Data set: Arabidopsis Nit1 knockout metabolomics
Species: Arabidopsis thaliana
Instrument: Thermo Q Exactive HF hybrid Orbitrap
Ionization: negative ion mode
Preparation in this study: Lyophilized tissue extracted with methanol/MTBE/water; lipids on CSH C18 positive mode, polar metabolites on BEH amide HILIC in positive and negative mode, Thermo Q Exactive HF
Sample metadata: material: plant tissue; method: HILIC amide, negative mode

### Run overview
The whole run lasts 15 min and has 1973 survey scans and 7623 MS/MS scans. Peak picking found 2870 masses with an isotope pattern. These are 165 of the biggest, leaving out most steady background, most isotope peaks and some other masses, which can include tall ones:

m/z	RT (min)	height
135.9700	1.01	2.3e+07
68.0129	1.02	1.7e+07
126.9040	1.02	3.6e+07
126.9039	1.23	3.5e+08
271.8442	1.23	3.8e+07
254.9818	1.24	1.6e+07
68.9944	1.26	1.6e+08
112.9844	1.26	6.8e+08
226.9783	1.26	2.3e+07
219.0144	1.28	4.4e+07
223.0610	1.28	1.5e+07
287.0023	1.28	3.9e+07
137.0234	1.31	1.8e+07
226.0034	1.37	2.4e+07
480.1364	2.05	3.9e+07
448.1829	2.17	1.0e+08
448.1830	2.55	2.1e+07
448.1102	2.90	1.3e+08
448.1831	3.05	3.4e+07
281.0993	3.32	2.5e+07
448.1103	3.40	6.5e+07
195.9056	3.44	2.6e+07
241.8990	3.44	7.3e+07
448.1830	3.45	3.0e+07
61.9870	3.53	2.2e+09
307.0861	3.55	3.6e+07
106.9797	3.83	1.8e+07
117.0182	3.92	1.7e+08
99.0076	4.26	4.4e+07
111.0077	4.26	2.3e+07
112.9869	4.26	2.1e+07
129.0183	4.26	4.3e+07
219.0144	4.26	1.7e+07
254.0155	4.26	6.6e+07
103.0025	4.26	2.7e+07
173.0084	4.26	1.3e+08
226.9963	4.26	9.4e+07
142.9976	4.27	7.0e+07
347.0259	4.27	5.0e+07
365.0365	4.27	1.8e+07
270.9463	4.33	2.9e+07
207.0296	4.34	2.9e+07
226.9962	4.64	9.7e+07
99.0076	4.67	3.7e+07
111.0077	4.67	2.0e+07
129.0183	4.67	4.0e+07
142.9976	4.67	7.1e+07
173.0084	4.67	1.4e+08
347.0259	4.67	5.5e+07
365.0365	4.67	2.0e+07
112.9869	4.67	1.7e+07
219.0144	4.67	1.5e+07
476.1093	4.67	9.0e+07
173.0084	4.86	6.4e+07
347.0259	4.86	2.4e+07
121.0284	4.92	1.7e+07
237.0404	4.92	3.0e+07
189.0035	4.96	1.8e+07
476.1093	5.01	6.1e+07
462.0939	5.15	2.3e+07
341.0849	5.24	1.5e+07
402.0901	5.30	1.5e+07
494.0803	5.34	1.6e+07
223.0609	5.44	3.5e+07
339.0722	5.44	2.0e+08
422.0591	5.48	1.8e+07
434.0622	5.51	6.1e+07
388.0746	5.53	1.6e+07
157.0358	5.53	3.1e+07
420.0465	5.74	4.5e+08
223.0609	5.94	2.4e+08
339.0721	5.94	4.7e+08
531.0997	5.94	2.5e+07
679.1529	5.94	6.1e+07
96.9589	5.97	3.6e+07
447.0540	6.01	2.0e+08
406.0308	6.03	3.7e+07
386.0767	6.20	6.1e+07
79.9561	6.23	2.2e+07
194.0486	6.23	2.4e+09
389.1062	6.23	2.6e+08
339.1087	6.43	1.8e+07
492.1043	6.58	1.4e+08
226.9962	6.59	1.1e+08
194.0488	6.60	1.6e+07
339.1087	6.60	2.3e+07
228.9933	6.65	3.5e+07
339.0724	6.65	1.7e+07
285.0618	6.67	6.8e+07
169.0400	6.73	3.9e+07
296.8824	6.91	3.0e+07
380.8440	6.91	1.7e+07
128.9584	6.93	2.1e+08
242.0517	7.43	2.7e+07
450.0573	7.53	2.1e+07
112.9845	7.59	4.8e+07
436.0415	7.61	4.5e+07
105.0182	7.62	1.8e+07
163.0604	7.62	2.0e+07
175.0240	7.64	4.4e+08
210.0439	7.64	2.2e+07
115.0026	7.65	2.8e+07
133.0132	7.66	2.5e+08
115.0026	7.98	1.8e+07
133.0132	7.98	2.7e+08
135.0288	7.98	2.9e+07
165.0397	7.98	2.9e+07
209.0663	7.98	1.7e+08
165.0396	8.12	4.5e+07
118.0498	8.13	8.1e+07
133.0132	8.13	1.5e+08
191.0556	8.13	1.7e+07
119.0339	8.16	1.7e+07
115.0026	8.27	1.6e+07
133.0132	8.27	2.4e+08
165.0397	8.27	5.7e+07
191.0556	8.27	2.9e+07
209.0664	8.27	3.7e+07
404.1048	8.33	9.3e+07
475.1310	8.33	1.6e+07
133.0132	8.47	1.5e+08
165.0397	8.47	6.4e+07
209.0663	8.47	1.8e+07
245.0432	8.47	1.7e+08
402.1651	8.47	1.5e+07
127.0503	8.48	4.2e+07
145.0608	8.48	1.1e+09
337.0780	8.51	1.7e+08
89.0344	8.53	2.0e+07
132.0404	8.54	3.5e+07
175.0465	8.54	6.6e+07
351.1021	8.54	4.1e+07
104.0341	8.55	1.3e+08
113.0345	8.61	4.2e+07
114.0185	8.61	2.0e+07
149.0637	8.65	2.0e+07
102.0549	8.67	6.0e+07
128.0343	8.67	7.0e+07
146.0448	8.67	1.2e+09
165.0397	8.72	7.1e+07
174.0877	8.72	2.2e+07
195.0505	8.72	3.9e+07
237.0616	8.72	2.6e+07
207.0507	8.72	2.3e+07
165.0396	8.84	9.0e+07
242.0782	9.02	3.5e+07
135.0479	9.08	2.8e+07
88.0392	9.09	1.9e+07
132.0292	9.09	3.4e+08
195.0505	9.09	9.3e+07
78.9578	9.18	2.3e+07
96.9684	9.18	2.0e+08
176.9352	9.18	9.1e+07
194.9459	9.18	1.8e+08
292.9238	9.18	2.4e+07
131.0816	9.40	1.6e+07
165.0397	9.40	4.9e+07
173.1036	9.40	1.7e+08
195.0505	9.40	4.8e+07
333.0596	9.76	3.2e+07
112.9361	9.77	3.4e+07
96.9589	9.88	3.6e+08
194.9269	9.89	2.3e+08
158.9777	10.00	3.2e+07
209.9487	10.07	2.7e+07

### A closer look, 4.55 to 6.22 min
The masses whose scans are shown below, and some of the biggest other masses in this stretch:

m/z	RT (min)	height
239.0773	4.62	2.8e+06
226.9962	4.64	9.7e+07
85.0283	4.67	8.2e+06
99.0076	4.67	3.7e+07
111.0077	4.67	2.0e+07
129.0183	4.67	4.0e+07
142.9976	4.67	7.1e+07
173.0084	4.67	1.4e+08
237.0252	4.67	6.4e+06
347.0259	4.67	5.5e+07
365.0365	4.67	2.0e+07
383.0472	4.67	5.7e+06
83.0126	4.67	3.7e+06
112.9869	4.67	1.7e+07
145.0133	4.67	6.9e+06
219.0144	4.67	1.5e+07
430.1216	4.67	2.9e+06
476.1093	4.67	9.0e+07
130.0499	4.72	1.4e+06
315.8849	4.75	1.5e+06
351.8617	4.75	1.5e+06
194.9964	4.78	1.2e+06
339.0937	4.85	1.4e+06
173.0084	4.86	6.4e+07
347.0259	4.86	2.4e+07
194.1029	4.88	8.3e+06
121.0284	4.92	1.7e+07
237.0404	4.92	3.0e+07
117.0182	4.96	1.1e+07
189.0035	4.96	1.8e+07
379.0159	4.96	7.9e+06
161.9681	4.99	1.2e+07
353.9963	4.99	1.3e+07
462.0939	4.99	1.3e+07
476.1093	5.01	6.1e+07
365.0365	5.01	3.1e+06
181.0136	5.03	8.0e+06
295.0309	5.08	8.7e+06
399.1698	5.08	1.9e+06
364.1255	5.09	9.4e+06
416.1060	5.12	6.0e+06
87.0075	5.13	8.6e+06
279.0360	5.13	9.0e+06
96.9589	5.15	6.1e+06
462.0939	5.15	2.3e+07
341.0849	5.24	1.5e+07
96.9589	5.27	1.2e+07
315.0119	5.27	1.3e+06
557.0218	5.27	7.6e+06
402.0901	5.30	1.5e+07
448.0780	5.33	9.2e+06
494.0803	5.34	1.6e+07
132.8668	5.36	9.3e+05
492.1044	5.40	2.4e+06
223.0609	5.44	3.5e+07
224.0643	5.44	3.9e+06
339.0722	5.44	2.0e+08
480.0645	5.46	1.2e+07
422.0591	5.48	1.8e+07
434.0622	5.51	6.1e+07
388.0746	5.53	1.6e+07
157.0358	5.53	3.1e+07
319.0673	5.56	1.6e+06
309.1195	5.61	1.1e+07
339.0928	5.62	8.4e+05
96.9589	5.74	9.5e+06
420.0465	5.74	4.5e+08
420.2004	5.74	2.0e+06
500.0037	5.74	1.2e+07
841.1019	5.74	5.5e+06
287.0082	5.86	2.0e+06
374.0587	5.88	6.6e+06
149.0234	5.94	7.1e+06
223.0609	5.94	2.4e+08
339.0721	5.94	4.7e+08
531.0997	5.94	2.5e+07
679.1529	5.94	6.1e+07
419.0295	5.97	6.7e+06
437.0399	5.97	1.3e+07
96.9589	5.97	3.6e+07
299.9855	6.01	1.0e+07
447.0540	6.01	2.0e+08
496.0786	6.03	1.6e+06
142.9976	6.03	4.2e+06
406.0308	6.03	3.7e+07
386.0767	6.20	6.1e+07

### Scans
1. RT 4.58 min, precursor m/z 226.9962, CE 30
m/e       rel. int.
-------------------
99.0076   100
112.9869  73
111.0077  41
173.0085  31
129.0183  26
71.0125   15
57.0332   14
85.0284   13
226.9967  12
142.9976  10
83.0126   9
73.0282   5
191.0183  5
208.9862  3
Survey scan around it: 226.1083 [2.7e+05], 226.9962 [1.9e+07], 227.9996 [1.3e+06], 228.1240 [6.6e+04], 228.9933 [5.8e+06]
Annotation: C6H8ClO7-; most likely C6H9ClO7 as [M-H]-. No structure assigned.
Peak assignments: 57.0332 C3H5O-; 71.0125 C3H3O2-; 73.0282 C3H5O2-; 83.0126 C4H3O2-; 85.0284 C4H5O2-; 99.0076 C4H3O3-; 111.0077 C5H3O3-; 112.9869 C4HO4-; 129.0183 C5H5O4- loss of CH3ClO3; 142.9976 C5H3O5-; 173.0085 C6H5O6-; 191.0183 C6H7O7- loss of HCl; 226.9967 precursor
Candidates, with the chance of each: 0.08 O=C1OC(C(O)CO)C2(O)OC12O as [M+Cl]-; 0.07 5-[(1S)-1,2-dihydroxyethyl]-4-hydroperoxyoxolane-2,3-dione, O=C1OC(C(O)CO)C(OO)C1=O as [M+Cl]-; 0.06 5-[(1S)-1,2-dihydroxyethyl]-3,3-dihydroxyoxolane-2,4-dione, O=C1OC(C(O)CO)C(=O)C1(O)O as [M+Cl]-; 0.04 O=C(O)C(O)C(O)C(Cl)C(O)C(=O)O as [M-H]- (in silico); 0.75 other

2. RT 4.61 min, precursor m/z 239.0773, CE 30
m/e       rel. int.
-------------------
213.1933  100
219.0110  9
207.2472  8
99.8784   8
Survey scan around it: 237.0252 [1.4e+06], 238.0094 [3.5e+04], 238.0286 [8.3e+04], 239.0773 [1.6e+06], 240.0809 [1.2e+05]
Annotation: Best ion formula, uncertain: C8H15O8-. Much of the strong signal is not assigned to this ion.

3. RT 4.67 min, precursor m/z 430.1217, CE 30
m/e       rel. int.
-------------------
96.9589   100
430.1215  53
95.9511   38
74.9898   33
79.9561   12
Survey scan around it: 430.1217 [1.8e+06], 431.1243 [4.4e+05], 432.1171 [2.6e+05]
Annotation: Tentative formulas, best first: C17H25N3O6PS-, score 0.29. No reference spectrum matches.

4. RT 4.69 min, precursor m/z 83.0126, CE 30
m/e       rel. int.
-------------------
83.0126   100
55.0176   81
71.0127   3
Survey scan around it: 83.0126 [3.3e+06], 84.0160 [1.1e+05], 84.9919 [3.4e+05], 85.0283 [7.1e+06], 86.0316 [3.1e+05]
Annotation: Losses from the precursor: CO to 55.0176. Small ions: 55.0176 C3H3O-. Formula: undetermined. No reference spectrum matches.

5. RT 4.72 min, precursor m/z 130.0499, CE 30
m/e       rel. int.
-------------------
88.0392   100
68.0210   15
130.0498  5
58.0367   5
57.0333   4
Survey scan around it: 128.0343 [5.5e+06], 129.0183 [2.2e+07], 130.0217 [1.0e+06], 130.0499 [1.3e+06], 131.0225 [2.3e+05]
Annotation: [M-H]- of C5H9NO3, probably N-acetylalanine, CC(=O)NC(C)C(=O)O. Class: Carboxylic acids and derivatives.
Peak assignments: 57.0333 C3H5O- loss of C2H3NO2; 88.0392 C3H6NO2- loss of C2H2O; 130.0498 precursor
Candidates for C5H9NO3 [M-H]-, with the chance of each: 0.78 N-acetylalanine, CC(=O)NC(C)C(=O)O; 0.22 other

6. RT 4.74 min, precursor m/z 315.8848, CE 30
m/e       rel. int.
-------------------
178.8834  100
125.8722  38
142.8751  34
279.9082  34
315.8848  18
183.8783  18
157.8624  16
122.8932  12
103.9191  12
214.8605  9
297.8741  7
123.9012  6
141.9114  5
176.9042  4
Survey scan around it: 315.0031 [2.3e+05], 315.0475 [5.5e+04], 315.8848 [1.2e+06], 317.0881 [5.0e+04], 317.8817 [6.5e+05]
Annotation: Likely inorganic or metal-containing ion.

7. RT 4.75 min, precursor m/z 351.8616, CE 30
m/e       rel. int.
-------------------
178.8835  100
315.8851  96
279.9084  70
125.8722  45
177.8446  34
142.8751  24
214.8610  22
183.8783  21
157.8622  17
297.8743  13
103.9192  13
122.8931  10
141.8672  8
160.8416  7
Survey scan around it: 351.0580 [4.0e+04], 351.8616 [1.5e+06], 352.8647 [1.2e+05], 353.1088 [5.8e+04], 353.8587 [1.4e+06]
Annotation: Likely inorganic or metal-containing ion.

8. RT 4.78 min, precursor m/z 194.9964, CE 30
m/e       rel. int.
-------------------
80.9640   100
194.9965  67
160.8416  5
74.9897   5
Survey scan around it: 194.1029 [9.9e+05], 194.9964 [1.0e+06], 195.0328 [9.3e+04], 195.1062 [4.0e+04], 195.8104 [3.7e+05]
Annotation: Likely inorganic or metal-containing ion.

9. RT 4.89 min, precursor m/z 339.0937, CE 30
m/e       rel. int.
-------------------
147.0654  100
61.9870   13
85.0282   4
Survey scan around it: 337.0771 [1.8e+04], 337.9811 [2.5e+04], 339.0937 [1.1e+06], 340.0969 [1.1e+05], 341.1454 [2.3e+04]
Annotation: Tentative formulas, best first: C13H15N4O7-, score 0.22. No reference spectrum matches.

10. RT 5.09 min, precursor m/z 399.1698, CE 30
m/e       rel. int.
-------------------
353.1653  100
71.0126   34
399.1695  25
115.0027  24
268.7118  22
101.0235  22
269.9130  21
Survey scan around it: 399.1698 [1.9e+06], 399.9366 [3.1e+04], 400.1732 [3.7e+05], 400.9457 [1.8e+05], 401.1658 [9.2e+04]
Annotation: Small ions: 115.0027 C4H3O4-, 101.0235 C4H5O3-, 71.0126 C3H3O2-. Tentative formulas, best first: C22H24FN2O4-, score 0.12. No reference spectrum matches.

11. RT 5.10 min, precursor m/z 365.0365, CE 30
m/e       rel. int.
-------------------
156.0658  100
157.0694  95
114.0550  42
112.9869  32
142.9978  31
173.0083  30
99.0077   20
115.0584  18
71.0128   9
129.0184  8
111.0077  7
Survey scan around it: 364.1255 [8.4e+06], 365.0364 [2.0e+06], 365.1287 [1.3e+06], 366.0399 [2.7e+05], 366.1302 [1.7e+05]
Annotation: Best ion formula, uncertain: C12H13O13-. Another ion of the same compound would help confirm this. Much of the strong signal is not assigned to this ion.

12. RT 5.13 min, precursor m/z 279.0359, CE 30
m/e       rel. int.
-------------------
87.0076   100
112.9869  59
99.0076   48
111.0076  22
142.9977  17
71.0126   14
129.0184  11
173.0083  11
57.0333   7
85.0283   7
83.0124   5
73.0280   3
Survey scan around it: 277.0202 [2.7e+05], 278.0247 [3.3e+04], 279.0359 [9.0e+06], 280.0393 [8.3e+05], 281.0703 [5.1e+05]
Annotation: Best ion formula, uncertain: C9H11O10-. Another ion of the same compound would help confirm this.
Peak assignments: 57.0333 C3H5O-; 71.0126 C3H3O2-; 83.0124 C4H3O2-; 85.0283 C4H5O2-; 87.0076 C3H3O3-; 99.0076 C4H3O3-; 111.0076 C5H3O3-; 112.9869 C4HO4-; 129.0184 C5H5O4-; 142.9977 C5H3O5-; 173.0083 C6H5O6-

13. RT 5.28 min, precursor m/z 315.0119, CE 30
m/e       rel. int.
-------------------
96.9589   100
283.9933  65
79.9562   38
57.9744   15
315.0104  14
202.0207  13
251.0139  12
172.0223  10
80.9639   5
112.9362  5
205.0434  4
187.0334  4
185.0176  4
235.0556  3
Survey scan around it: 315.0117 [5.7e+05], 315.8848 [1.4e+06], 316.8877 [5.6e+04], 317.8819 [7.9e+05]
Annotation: Best ion formula, uncertain: C11H11N2O5S2-.
Peak assignments: 57.9744 CNS-; 80.9639 HO3S-; 96.9589 HO4S-; 112.9362 HO3S2-; 187.0334 C6H7N2O5-; 205.0434 C10H9N2OS-; 315.0104 precursor

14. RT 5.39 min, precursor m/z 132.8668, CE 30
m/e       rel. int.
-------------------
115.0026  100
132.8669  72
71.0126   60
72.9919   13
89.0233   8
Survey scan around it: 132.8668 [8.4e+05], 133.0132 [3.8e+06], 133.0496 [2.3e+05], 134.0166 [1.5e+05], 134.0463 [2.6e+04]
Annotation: Formula: undetermined. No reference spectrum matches. The spectrum may be mixed.

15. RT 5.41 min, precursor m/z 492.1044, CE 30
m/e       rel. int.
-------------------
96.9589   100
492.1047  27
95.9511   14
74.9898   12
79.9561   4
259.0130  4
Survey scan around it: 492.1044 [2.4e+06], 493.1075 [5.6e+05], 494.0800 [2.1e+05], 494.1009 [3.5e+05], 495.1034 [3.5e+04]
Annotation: Likely (Methylsulfinyl)octyl glucosinolate, C[S+]([O-])CCCCCCCCC(=NOS(=O)(=O)O)SC1OC(CO)C(O)C(O)C1O or a close isomer (C16H31NO10S3, [M-H]-). Class: Organooxygen compounds.
Peak assignments: 74.9898 C2H3OS-; 96.9589 HO4S-; 492.1047 precursor
Candidates for C16H31NO10S3 [M-H]-, with the chance of each: 0.34 (Methylsulfinyl)octyl glucosinolate, C[S+]([O-])CCCCCCCCC(=NOS(=O)(=O)O)SC1OC(CO)C(O)C(O)C1O; 0.66 other

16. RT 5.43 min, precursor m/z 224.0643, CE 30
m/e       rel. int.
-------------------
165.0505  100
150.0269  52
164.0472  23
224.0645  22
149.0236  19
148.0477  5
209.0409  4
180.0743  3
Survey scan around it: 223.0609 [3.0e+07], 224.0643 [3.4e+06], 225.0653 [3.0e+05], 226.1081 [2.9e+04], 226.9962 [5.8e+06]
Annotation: The ion is C11H11O5-. The selected precursor is its M+1 isotope peak.

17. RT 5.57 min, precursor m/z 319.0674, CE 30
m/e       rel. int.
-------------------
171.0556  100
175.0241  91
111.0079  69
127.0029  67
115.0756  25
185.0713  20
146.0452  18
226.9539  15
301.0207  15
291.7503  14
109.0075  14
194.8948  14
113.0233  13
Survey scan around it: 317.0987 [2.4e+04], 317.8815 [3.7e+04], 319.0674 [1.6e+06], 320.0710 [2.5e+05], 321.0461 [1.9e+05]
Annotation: Small ions: 127.0029 C5H3O4-, 113.0233 C5H5O3-, 111.0079 C5H3O3-. Tentative formulas, best first: C13H11N4O6-, score 0.11. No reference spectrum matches.

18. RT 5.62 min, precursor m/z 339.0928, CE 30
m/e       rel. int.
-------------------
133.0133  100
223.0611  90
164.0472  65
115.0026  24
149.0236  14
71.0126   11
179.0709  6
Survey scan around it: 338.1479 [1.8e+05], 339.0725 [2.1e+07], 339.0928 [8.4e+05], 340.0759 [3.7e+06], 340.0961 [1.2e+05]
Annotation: Best ion formula, uncertain: C12H19O11-. Another ion of the same compound would help confirm this. The spectrum may be mixed.
Peak assignments: 71.0126 C3H3O2-; 115.0026 C4H3O4-; 133.0133 C4H5O5-; 149.0236 C8H5O3-; 164.0472 C9H8O3-•; 179.0709 C10H11O3-

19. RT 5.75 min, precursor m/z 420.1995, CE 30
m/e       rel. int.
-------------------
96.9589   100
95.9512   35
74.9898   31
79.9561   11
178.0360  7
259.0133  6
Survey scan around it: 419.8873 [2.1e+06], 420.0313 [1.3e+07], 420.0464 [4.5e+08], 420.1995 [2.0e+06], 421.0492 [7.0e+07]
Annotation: Tentative formulas, best first: C18H34N3O4S2-, score 0.15. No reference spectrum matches. The spectrum may be mixed.

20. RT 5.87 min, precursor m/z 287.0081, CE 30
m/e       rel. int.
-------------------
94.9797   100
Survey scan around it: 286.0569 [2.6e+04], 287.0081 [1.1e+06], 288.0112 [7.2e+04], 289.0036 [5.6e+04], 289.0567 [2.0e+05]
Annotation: C7H11O10S-; most likely C6H10O8S as [M+HCOO]-. No structure assigned. Another ion of the same compound would help confirm this.
Peak assignments: 94.9797 CH3O3S-

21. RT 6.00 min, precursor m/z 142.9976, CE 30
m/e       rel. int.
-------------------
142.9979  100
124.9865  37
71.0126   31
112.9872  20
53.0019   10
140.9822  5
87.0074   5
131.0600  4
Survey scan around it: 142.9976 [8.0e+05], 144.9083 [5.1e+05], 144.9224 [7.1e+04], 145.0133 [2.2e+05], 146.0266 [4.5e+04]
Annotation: The ion is C5H3O5-.
Peak assignments: 53.0019 C3HO- loss of C2H2O4; 71.0126 C3H3O2- loss of C2O3; 87.0074 C3H3O3- loss of C2O2; 112.9872 C4HO4- loss of CH2O; 142.9979 precursor

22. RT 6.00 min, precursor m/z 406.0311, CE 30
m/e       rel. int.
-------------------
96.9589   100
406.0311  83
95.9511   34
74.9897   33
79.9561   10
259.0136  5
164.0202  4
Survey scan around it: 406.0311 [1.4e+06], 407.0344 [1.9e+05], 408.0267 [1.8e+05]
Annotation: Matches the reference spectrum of 3-Methylthio-n-propyl glucosinolate. Formula C11H21NO9S3, ion [M-H]-, structure CSCCCC(=NOS(=O)(=O)O)SC1OC(CO)C(O)C(O)C1O. A positional isomer or stereoisomer could give the same spectrum. Compound class: Organic oxygen compounds > Organooxygen compounds.
Peak assignments: 74.9897 C2H3OS-; 96.9589 HO4S- hydrogen sulfate; 164.0202 C5H10NOS2-; 406.0311 precursor

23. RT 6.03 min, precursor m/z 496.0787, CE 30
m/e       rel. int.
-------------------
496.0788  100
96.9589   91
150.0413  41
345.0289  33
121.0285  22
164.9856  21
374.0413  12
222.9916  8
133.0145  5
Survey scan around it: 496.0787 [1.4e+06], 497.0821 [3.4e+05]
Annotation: Best ion formula, uncertain: C17H23N2O11S2-. The selected precursor is its M+1 isotope peak.

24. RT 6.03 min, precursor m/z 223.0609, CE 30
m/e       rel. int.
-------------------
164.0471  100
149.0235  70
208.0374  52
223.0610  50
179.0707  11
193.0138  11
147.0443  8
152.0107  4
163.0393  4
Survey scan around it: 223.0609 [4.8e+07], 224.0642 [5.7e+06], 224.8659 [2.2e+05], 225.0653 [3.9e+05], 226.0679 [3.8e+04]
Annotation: Putatively Sinapic acid (C11H12O5, [M-H]-): COc1cc(C=CC(=O)O)cc(OC)c1O. Belongs to Cinnamic acids and derivatives.
Peak assignments: 149.0235 C8H5O3- loss of C3H6O2; 163.0393 C9H7O3- coumarate; 164.0471 C9H8O3-•; 179.0707 C10H11O3- loss of CO2; 193.0138 C9H5O5- loss of C2H6; 208.0374 C10H8O5-•; 223.0610 precursor

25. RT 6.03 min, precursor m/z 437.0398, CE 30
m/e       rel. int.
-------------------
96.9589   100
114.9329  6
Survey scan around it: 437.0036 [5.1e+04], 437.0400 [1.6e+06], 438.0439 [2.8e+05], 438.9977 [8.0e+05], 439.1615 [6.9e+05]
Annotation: Best ion formula, uncertain: C15H17O13S-. Another ion of the same compound would help confirm this.
Peak assignments: 96.9589 HO4S-

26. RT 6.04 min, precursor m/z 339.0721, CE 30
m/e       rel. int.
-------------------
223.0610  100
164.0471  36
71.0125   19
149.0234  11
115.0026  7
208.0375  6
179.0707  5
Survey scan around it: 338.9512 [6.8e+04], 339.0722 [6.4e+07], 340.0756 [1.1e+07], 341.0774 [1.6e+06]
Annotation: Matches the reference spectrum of Sinapoyl malate. Formula C15H16O9, ion [M-H]-, structure COc1cc(C=CC(=O)OC(CC(=O)O)C(=O)O)cc(OC)c1O. Regioisomers cannot be ruled out by MS2.
Peak assignments: 71.0125 C3H3O2-; 115.0026 C4H3O4-; 149.0234 C8H5O3-; 164.0471 C9H8O3-•; 179.0707 C10H11O3-

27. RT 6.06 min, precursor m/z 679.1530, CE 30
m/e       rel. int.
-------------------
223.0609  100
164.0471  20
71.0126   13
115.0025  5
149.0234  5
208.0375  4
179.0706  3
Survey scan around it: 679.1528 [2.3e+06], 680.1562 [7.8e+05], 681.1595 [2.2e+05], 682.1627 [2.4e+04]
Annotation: Comes out with scan 26, and the two masses fit one molecule, C15H16O9, as [M-H]- there and [2M-H]- here. That would make the ion C30H31O18-.
Peak assignments: 71.0126 C3H3O2-; 115.0025 C4H3O4-; 149.0234 C8H5O3-; 164.0471 C9H8O3-•; 223.0609 C11H11O5-

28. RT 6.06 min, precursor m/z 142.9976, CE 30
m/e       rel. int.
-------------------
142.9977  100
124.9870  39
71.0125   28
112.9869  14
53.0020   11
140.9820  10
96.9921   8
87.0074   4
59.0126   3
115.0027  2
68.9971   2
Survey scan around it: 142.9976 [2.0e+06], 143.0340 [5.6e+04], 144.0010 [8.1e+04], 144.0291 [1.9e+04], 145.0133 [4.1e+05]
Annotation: The ion is C5H3O5-.
Peak assignments: 53.0020 C3HO- loss of C2H2O4; 59.0126 C2H3O2- loss of C3O3; 68.9971 C3HO2- loss of C2H2O3; 71.0125 C3H3O2- loss of C2O3; 87.0074 C3H3O3- loss of C2O2; 96.9921 C4HO3- loss of CH2O2; 112.9869 C4HO4- loss of CH2O; 115.0027 C4H3O4- loss of CO; 142.9977 precursor

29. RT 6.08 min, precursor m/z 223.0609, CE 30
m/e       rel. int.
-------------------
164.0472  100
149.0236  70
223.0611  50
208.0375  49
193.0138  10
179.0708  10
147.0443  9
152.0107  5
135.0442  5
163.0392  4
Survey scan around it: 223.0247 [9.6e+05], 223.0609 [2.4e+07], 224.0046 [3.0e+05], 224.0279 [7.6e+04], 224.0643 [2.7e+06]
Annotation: Sinapic acid, C11H12O5, [M-H]-, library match (level 2). SMILES COc1cc(C=CC(=O)O)cc(OC)c1O.
Peak assignments: 135.0442 C8H7O2- loss of C3H4O3; 149.0236 C8H5O3- loss of C3H6O2; 163.0392 C9H7O3- coumarate; 164.0472 C9H8O3-•; 179.0708 C10H11O3- loss of CO2; 193.0138 C9H5O5- loss of C2H6; 223.0611 precursor

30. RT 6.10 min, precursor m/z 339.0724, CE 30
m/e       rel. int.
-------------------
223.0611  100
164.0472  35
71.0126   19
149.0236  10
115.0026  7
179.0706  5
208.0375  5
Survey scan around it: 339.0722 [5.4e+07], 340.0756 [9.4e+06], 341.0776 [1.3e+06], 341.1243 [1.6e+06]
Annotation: [M-H]- of Sinapoyl malate (C15H16O9); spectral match. c1c(C=CC(=O)OC(CC(=O)O)C(=O)O)cc(OC)c(O)c1OC Stereochemistry is not determined. Class: Phenylpropanoids and polyketides > Cinnamic acids and derivatives.
Peak assignments: 71.0126 C3H3O2-; 115.0026 C4H3O4-; 149.0236 C8H5O3-; 164.0472 C9H8O3-•; 179.0706 C10H11O3-

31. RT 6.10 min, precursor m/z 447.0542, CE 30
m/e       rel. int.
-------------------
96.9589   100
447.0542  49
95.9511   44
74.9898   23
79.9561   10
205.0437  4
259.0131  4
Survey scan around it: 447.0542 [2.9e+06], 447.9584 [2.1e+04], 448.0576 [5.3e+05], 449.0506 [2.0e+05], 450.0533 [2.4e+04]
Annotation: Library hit: Indolylmethyl glucosinolate; C16H20N2O9S2; [M-H]-; O=S(=O)(O)ON=C(Cc1c[nH]c2ccccc12)SC1OC(CO)C(O)C(O)C1O. Compound class: Organic oxygen compounds > Organooxygen compounds.
Peak assignments: 74.9898 C2H3OS-; 96.9589 HO4S- hydrogen sulfate; 447.0542 precursor

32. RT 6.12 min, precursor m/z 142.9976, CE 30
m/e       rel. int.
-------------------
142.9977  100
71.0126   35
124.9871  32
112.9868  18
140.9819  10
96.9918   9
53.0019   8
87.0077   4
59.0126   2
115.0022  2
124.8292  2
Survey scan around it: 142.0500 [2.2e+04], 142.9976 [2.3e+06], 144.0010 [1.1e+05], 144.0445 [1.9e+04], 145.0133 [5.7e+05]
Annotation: The ion is C5H3O5-.
Peak assignments: 53.0019 C3HO- loss of C2H2O4; 59.0126 C2H3O2- loss of C3O3; 71.0126 C3H3O2- loss of C2O3; 87.0077 C3H3O3- loss of C2O2; 96.9918 C4HO3- loss of CH2O2; 112.9868 C4HO4- loss of CH2O; 115.0022 C4H3O4- loss of CO; 142.9977 precursor

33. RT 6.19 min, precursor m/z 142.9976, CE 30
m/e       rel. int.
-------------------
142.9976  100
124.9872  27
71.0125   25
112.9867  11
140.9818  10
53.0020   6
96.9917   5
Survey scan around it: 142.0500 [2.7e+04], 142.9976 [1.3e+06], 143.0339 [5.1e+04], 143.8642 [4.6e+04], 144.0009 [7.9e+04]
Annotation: The ion is C5H3O5-.
Peak assignments: 53.0020 C3HO- loss of C2H2O4; 71.0125 C3H3O2- loss of C2O3; 96.9917 C4HO3- loss of CH2O2; 112.9867 C4HO4- loss of CH2O; 142.9976 precursor

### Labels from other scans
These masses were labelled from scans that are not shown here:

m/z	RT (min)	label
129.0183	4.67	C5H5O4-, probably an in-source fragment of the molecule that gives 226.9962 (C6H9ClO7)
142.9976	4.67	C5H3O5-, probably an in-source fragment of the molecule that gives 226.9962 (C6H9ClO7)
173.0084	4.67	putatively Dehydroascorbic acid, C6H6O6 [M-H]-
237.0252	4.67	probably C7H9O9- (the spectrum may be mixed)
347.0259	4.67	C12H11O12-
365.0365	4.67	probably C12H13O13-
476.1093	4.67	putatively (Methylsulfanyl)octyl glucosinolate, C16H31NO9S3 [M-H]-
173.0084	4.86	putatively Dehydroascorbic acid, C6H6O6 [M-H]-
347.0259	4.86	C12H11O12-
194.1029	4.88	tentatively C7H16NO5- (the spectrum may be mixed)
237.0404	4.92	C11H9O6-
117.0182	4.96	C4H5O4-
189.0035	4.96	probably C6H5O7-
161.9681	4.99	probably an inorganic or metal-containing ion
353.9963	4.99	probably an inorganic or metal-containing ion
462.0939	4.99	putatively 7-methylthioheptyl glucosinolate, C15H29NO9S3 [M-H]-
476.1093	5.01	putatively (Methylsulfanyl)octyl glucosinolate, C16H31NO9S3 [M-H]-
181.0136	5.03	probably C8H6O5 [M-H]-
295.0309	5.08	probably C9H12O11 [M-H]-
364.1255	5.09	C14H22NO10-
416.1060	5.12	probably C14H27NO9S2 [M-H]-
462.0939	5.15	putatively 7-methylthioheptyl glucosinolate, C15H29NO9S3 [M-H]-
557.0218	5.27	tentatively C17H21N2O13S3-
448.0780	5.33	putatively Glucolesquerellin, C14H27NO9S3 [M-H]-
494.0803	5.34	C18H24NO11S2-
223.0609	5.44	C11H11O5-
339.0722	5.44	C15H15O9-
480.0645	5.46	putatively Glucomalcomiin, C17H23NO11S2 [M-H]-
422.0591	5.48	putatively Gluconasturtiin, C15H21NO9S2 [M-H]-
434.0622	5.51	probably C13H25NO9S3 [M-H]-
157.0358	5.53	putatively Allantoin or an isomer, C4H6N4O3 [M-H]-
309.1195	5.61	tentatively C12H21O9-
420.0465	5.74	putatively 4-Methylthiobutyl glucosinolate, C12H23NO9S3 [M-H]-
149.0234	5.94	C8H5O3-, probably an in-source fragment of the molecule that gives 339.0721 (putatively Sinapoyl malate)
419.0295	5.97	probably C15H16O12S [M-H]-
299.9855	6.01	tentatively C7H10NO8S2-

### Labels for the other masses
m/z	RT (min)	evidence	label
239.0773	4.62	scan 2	tentatively C8H15O8- (the spectrum may be mixed)
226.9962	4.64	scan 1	probably C6H9ClO7 [M-H]-
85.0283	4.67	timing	probably an in-source fragment of the molecule that gives 226.9962 (C6H9ClO7)
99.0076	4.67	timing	probably an in-source fragment of the molecule that gives 226.9962 (C6H9ClO7)
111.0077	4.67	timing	probably an in-source fragment of the molecule that gives 226.9962 (C6H9ClO7)
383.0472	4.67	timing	probably [2M-H]- of the molecule that gives 237.0252 (C6H8O7)
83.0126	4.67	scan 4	not assigned
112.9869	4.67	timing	probably an in-source fragment of the molecule that gives 226.9962 (C6H9ClO7)
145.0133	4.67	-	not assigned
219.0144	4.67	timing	probably [M+HCOO]- of the molecule that gives 173.0084 (putatively Dehydroascorbic acid)
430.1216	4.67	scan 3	not assigned
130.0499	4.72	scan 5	likely N-acetylalanine, C5H9NO3 [M-H]-
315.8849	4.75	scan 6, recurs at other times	probably an inorganic or metal-containing ion (perhaps background, or a peak's tail)
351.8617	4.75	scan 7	probably an inorganic or metal-containing ion
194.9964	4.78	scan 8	probably an inorganic or metal-containing ion
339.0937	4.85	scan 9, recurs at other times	not assigned (perhaps background, or a peak's tail)
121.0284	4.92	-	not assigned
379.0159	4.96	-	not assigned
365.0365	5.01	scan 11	tentatively C12H13O13- (the spectrum may be mixed)
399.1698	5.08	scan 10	not assigned
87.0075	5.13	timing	probably an in-source fragment of the molecule that gives 279.0360 (tentatively C9H11O10-)
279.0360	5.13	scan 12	tentatively C9H11O10-
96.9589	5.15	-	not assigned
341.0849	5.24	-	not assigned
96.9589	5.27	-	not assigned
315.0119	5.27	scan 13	tentatively C11H11N2O5S2-
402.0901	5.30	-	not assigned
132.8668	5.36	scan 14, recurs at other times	not assigned (perhaps background, or a peak's tail)
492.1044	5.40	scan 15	likely (Methylsulfinyl)octyl glucosinolate or an isomer, C16H31NO10S3 [M-H]-
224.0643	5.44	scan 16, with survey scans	probably an isotope peak of 223.0609
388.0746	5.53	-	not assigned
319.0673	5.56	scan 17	not assigned
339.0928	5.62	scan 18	tentatively C12H19O11- (the spectrum may be mixed)
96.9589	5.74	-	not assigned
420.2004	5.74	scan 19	not assigned
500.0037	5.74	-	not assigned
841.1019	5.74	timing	probably [2M-H]- of the molecule that gives 420.0465 (putatively 4-Methylthiobutyl glucosinolate)
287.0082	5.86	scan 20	probably C6H10O8S [M+HCOO]-
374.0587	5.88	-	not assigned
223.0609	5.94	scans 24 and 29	putatively Sinapic acid, C11H12O5 [M-H]-
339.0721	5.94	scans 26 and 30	putatively Sinapoyl malate, C15H16O9 [M-H]-
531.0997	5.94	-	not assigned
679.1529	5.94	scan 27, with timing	probably [2M-H]- of the molecule that gives 339.0721 (putatively Sinapoyl malate)
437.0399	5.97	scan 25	tentatively C15H17O13S-
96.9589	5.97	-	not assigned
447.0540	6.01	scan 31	putatively Indolylmethyl glucosinolate, C16H20N2O9S2 [M-H]-
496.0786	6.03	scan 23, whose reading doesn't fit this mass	not assigned
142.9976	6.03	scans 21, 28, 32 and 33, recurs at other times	C5H3O5- (perhaps background, or a peak's tail)
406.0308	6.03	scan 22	putatively 3-Methylthio-n-propyl glucosinolate, C11H21NO9S3 [M-H]-
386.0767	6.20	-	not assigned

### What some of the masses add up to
- At 4.64 min, 7 masses probably come from one molecule, C6H9ClO7: 226.9962 [M-H]-, 85.0283 fragment, 99.0076 fragment, 111.0077 fragment, 112.9869 fragment, 129.0183 fragment and 142.9976 fragment.
- At 4.67 min, 2 masses probably come from one molecule, putatively Dehydroascorbic acid (C6H6O6): 173.0084 [M-H]- and 219.0144 [M+HCOO]-.
- At 4.67 min, 2 masses probably come from one molecule, C6H8O7: 237.0252 [M+HCOO]- and 383.0472 [2M-H]-.
- At 5.74 min, 2 masses probably come from one molecule, putatively 4-Methylthiobutyl glucosinolate (C12H23NO9S3): 420.0465 [M-H]- and 841.1019 [2M-H]-.
- At 5.94 min, 3 masses probably come from one molecule, putatively Sinapoyl malate (C15H16O9): 339.0721 [M-H]-, 679.1529 [2M-H]- and 149.0234 fragment.